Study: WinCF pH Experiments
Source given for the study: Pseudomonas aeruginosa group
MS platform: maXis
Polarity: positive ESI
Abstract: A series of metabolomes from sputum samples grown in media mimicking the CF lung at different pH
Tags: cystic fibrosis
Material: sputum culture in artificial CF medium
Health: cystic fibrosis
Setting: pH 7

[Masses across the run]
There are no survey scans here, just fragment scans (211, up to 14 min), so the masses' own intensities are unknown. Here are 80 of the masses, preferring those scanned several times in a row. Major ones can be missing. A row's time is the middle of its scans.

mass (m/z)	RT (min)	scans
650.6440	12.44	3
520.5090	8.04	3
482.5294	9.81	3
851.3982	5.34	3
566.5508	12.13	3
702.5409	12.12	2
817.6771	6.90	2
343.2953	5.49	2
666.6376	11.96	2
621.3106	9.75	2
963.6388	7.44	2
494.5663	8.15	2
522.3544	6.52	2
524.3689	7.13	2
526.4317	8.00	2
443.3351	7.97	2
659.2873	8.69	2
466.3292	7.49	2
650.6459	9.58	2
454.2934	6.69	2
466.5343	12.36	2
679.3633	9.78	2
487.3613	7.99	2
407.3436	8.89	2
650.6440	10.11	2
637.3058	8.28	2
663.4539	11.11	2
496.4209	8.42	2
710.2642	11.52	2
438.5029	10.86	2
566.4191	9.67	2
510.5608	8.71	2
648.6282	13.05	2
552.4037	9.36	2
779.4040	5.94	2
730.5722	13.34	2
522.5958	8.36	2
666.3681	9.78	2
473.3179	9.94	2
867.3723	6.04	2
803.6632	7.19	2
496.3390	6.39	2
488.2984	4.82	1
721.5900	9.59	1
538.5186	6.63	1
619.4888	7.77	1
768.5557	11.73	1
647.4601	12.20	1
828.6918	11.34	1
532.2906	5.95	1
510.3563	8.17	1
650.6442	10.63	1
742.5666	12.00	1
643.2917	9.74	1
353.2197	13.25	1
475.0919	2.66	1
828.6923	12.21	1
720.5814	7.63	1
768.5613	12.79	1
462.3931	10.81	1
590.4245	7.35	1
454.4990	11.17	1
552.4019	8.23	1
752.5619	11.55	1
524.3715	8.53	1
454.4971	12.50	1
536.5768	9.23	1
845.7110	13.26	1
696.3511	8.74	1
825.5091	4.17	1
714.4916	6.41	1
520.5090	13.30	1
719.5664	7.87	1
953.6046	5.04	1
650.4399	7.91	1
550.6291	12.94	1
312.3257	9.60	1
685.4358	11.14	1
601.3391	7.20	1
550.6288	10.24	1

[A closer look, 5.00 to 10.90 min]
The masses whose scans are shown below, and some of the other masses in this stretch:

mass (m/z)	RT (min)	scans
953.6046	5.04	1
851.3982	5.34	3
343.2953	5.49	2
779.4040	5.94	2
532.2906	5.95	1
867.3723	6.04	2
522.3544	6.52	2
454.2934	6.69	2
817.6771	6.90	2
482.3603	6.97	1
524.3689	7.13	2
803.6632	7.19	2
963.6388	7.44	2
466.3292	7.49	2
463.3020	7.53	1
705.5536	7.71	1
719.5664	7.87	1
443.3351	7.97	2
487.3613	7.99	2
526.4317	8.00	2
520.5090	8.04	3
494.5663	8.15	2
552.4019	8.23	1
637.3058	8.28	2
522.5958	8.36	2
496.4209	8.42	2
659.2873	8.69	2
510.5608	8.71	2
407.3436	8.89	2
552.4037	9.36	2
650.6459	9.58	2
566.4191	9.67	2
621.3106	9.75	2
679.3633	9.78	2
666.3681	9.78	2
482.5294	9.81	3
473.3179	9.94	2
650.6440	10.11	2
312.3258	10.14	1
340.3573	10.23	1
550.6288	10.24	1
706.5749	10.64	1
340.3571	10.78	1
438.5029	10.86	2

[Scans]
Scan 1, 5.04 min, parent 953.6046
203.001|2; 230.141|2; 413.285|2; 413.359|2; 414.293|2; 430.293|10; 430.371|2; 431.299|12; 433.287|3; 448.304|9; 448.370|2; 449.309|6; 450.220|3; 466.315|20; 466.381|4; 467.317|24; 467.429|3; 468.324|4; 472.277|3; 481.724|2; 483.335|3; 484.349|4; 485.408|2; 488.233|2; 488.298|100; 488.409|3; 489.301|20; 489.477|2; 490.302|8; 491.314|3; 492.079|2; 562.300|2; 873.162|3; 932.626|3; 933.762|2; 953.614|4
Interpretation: Composition C52H86N2NaO12+; not identified further. Estimated probability 1.00.
Annotated peaks: 449.309 C23H45O8+; 467.317 C30H43O4+; 484.349 C23H50NO9+; 953.614 precursor

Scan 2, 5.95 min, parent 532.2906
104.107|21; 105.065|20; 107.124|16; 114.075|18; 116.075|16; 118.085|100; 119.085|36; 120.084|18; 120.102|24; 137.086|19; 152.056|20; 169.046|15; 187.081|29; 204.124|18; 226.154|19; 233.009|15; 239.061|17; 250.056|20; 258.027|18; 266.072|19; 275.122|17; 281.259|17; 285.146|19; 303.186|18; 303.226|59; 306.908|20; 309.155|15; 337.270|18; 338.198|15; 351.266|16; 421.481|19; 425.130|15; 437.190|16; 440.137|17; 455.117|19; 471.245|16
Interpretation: Low-mass fragments fit 120.102 C5H14NO2+, 119.085 C9H11+, 118.085 C5H12NO2+, 104.107 C5H14NO+. Commonly read as 104.107 (choline), though other structures fit. Formula: undetermined. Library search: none.

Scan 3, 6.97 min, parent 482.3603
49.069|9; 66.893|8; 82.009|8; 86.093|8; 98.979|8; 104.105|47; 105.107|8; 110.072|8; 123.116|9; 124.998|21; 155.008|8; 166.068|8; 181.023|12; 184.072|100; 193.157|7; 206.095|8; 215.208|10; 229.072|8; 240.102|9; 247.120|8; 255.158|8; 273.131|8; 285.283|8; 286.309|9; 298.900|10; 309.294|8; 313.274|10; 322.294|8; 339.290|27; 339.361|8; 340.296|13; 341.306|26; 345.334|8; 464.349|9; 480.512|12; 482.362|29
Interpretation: Best ion formula, uncertain: C24H53NO6P+. This spectrum alone may not be enough to confirm it. Estimated probability 0.55.
Annotated peaks: 193.157 C13H21O+; 206.095 C8H17NO3P+; 286.309 C18H40NO+; 313.274 C19H37O3+; 339.290 C21H39O3+; 339.361 C23H47O+; 341.306 C21H41O3+; 345.334 C21H45O3+; 464.349 C24H51NO5P+ (H2O lost); 482.362 precursor

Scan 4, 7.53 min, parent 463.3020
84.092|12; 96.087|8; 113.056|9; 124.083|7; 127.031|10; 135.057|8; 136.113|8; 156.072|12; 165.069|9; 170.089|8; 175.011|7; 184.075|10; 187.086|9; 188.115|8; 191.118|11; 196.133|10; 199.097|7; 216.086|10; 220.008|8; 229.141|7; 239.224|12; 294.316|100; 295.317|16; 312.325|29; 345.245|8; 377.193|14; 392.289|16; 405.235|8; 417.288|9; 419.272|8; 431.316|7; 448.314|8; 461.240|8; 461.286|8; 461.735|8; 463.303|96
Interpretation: Low-mass fragments fit 136.113 C9H14N+. Tentative formulas, best first: C22H43N2O8+, score 0.10. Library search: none.

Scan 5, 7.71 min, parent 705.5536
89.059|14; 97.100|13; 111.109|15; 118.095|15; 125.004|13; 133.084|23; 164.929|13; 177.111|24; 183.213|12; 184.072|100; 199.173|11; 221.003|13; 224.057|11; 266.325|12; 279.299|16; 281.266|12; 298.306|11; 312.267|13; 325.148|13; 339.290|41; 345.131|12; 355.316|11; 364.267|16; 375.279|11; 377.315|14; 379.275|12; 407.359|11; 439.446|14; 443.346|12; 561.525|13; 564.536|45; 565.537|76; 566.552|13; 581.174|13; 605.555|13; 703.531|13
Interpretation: Neutral losses: C2H8NO4P to 564.536. Low-mass fragments fit 89.059 C4H9O2+. Formula: undetermined. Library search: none.

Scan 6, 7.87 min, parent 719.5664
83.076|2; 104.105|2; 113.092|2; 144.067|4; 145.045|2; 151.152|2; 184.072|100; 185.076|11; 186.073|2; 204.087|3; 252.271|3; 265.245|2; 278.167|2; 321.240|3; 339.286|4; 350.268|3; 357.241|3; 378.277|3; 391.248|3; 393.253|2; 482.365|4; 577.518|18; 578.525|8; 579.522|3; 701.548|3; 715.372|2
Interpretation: Best ion formula, uncertain: C39H80N2O7P+. This scan alone may not settle the call. Estimated probability 0.54.
Annotated peaks: 578.525 C33H73NO4P+

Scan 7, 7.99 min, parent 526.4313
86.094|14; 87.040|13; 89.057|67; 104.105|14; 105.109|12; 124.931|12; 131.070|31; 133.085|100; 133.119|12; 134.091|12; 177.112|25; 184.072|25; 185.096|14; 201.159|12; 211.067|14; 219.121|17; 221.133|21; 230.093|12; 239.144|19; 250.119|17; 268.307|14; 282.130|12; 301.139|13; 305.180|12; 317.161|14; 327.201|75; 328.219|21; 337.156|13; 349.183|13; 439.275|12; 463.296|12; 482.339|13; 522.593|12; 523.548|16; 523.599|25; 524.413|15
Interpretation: Best ion formula, uncertain: C27H60NO8+.

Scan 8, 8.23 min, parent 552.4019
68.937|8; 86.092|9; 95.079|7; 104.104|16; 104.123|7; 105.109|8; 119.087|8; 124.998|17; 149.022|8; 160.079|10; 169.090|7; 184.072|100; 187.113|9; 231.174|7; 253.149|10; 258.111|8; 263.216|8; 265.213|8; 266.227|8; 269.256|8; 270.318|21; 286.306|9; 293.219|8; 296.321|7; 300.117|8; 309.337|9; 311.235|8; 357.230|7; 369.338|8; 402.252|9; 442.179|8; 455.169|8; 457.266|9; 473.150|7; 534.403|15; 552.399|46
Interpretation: Composition C28H59NO7P+; not identified further. This scan alone may not settle the call. Estimated probability 0.98.
Annotated peaks: 231.174 C16H23O+; 311.235 C15H36O4P+; 552.399 precursor

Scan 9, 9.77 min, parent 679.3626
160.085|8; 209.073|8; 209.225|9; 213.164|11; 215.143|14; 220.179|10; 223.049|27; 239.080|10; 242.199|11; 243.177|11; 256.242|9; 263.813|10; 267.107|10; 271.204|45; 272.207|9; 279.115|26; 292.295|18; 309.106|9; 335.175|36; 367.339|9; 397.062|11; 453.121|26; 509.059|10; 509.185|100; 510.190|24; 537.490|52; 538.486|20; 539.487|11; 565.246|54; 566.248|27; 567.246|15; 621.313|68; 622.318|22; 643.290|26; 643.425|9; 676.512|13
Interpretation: Formula only (level 4): C37H43FN10O2, [M+H]+.
Annotated peaks: 209.073 C10H10FN2O2+; 209.225 C15H29+; 220.179 C13H22N3+; 256.242 C16H31FN+; 279.115 C22H15+; 309.106 C23H14F+; 453.121 C23H14FN8O2+; 509.185 C27H22FN8O2+; 565.246 C31H30FN8O2+; 567.246 C30H30FN9O2+•; 621.313 C35H38FN8O2+ (C2H6N2 lost)

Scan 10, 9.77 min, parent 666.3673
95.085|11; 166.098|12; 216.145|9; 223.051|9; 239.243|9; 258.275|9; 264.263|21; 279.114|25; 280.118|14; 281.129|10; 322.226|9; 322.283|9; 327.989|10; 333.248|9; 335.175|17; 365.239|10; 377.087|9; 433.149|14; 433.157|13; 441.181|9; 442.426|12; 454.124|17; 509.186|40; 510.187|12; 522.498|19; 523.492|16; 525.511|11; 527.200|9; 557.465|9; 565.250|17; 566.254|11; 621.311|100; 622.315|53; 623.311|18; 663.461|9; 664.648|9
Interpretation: Level 4: C37H44FN9O2 | [M+H]+.
Annotated peaks: 95.085 C7H11+; 216.145 C8H18N5O2+; 223.051 C13H7N2O2+; 264.263 C9H30N9+; 279.114 C17H15N2O2+; 281.129 C17H17N2O2+; 322.226 C21H28N3+; 433.149 C24H17N8O+; 441.181 C25H22FN6O+; 509.186 C27H22FN8O2+; 565.250 C31H30FN8O2+; 566.254 C31H31FN8O2+•; 621.311 C35H38FN8O2+ (C2H7N lost); 622.315 C35H39FN8O2+•; 623.311 C34H38FN9O2+•

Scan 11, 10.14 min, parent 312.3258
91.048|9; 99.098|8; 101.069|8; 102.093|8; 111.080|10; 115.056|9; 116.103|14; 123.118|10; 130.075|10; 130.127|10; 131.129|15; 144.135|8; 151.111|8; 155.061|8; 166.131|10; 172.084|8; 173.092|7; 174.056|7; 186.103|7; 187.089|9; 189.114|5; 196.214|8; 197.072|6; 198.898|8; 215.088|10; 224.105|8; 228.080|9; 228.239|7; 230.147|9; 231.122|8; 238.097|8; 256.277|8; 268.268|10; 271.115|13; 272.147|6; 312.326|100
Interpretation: Best ion formula, uncertain: C20H42NO+.

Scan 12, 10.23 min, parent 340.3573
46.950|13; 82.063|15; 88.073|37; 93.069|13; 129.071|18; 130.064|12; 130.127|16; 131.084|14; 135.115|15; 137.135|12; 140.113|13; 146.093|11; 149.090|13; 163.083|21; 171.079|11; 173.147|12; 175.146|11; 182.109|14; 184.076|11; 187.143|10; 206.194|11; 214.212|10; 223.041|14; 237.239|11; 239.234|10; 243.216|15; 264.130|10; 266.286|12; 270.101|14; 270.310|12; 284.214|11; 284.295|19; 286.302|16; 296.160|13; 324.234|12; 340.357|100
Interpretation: Best ion formula, uncertain: C22H46NO+. This scan alone may not settle the call. Much of the strong signal is not assigned to this ion.

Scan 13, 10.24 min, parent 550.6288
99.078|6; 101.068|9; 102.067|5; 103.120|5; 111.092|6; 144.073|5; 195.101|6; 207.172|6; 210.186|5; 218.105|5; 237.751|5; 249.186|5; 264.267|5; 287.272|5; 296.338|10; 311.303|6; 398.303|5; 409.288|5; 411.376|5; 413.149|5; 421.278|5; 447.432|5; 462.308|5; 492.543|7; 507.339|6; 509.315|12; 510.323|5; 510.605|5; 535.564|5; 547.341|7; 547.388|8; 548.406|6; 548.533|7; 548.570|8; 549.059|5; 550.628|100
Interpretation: Best ion formula, uncertain: C38H80N+.

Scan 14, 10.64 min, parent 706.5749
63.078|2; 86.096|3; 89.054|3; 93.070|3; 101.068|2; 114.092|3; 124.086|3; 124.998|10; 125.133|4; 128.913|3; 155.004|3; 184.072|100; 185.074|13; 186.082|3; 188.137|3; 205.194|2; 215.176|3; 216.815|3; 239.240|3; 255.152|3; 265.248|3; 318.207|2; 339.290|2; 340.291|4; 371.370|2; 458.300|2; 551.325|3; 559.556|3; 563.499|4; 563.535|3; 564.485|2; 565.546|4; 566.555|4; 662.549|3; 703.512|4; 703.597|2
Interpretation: Lipid: PC O-31:0 (C39H80NO7P, [M+H]+). Only the total of carbons and double bonds is known.
Annotated peaks: 125.133 C9H17+

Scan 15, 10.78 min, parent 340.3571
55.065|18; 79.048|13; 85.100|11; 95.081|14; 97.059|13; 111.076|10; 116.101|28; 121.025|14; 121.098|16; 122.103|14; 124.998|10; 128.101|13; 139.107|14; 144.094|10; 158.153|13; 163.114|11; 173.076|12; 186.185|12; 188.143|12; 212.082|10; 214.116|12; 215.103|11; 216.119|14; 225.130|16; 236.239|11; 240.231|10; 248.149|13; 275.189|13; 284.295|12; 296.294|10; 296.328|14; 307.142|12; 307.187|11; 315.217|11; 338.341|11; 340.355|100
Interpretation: Best ion formula, uncertain: C22H46NO+. This scan alone may not settle the call. Much of the strong signal is not assigned to this ion.

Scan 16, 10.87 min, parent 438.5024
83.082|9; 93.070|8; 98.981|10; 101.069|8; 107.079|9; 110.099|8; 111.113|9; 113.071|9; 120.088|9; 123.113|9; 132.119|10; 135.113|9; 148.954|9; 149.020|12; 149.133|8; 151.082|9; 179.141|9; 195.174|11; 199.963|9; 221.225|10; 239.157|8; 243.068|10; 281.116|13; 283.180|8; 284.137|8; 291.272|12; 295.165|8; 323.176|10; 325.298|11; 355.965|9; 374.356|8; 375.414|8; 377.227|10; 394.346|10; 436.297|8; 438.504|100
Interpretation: Best ion formula, uncertain: C30H64N+. This scan alone may not settle the call.

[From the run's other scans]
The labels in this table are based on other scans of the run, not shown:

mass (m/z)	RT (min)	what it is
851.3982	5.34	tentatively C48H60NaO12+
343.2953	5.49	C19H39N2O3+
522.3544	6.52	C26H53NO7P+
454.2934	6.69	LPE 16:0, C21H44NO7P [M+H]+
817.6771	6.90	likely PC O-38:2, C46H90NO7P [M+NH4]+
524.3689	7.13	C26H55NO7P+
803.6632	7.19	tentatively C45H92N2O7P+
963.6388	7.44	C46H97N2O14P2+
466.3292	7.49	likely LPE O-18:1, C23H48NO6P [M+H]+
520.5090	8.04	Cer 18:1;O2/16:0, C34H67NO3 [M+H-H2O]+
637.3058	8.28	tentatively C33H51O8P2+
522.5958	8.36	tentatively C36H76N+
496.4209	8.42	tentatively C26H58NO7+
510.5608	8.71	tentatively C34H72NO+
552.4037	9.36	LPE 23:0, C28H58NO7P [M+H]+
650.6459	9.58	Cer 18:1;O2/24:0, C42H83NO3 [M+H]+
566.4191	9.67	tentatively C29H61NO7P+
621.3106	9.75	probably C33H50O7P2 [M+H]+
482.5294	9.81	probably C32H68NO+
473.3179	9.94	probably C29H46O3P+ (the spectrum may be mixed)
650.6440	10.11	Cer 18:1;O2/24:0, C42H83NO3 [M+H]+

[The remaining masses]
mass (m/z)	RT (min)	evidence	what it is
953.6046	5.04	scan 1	C52H86N2NaO12+
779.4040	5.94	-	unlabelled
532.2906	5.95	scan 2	unlabelled
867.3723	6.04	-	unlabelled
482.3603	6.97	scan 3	tentatively C24H53NO6P+
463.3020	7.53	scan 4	unlabelled
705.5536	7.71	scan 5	unlabelled
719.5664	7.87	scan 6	tentatively C39H80N2O7P+
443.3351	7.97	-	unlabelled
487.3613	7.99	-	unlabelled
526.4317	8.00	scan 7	tentatively C27H60NO8+
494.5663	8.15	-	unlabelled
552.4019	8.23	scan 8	probably C28H59NO7P+
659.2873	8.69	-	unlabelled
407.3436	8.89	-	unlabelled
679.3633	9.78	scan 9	probably C37H43FN10O2 [M+H]+
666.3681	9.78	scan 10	probably C37H44FN9O2 [M+H]+
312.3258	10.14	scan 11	tentatively C20H42NO+
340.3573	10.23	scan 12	tentatively C22H46NO+ (the spectrum may be mixed)
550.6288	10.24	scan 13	tentatively C38H80N+
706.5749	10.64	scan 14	PC O-31:0, C39H80NO7P [M+H]+
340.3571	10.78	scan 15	tentatively C22H46NO+ (the spectrum may be mixed)
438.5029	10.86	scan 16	tentatively C30H64N+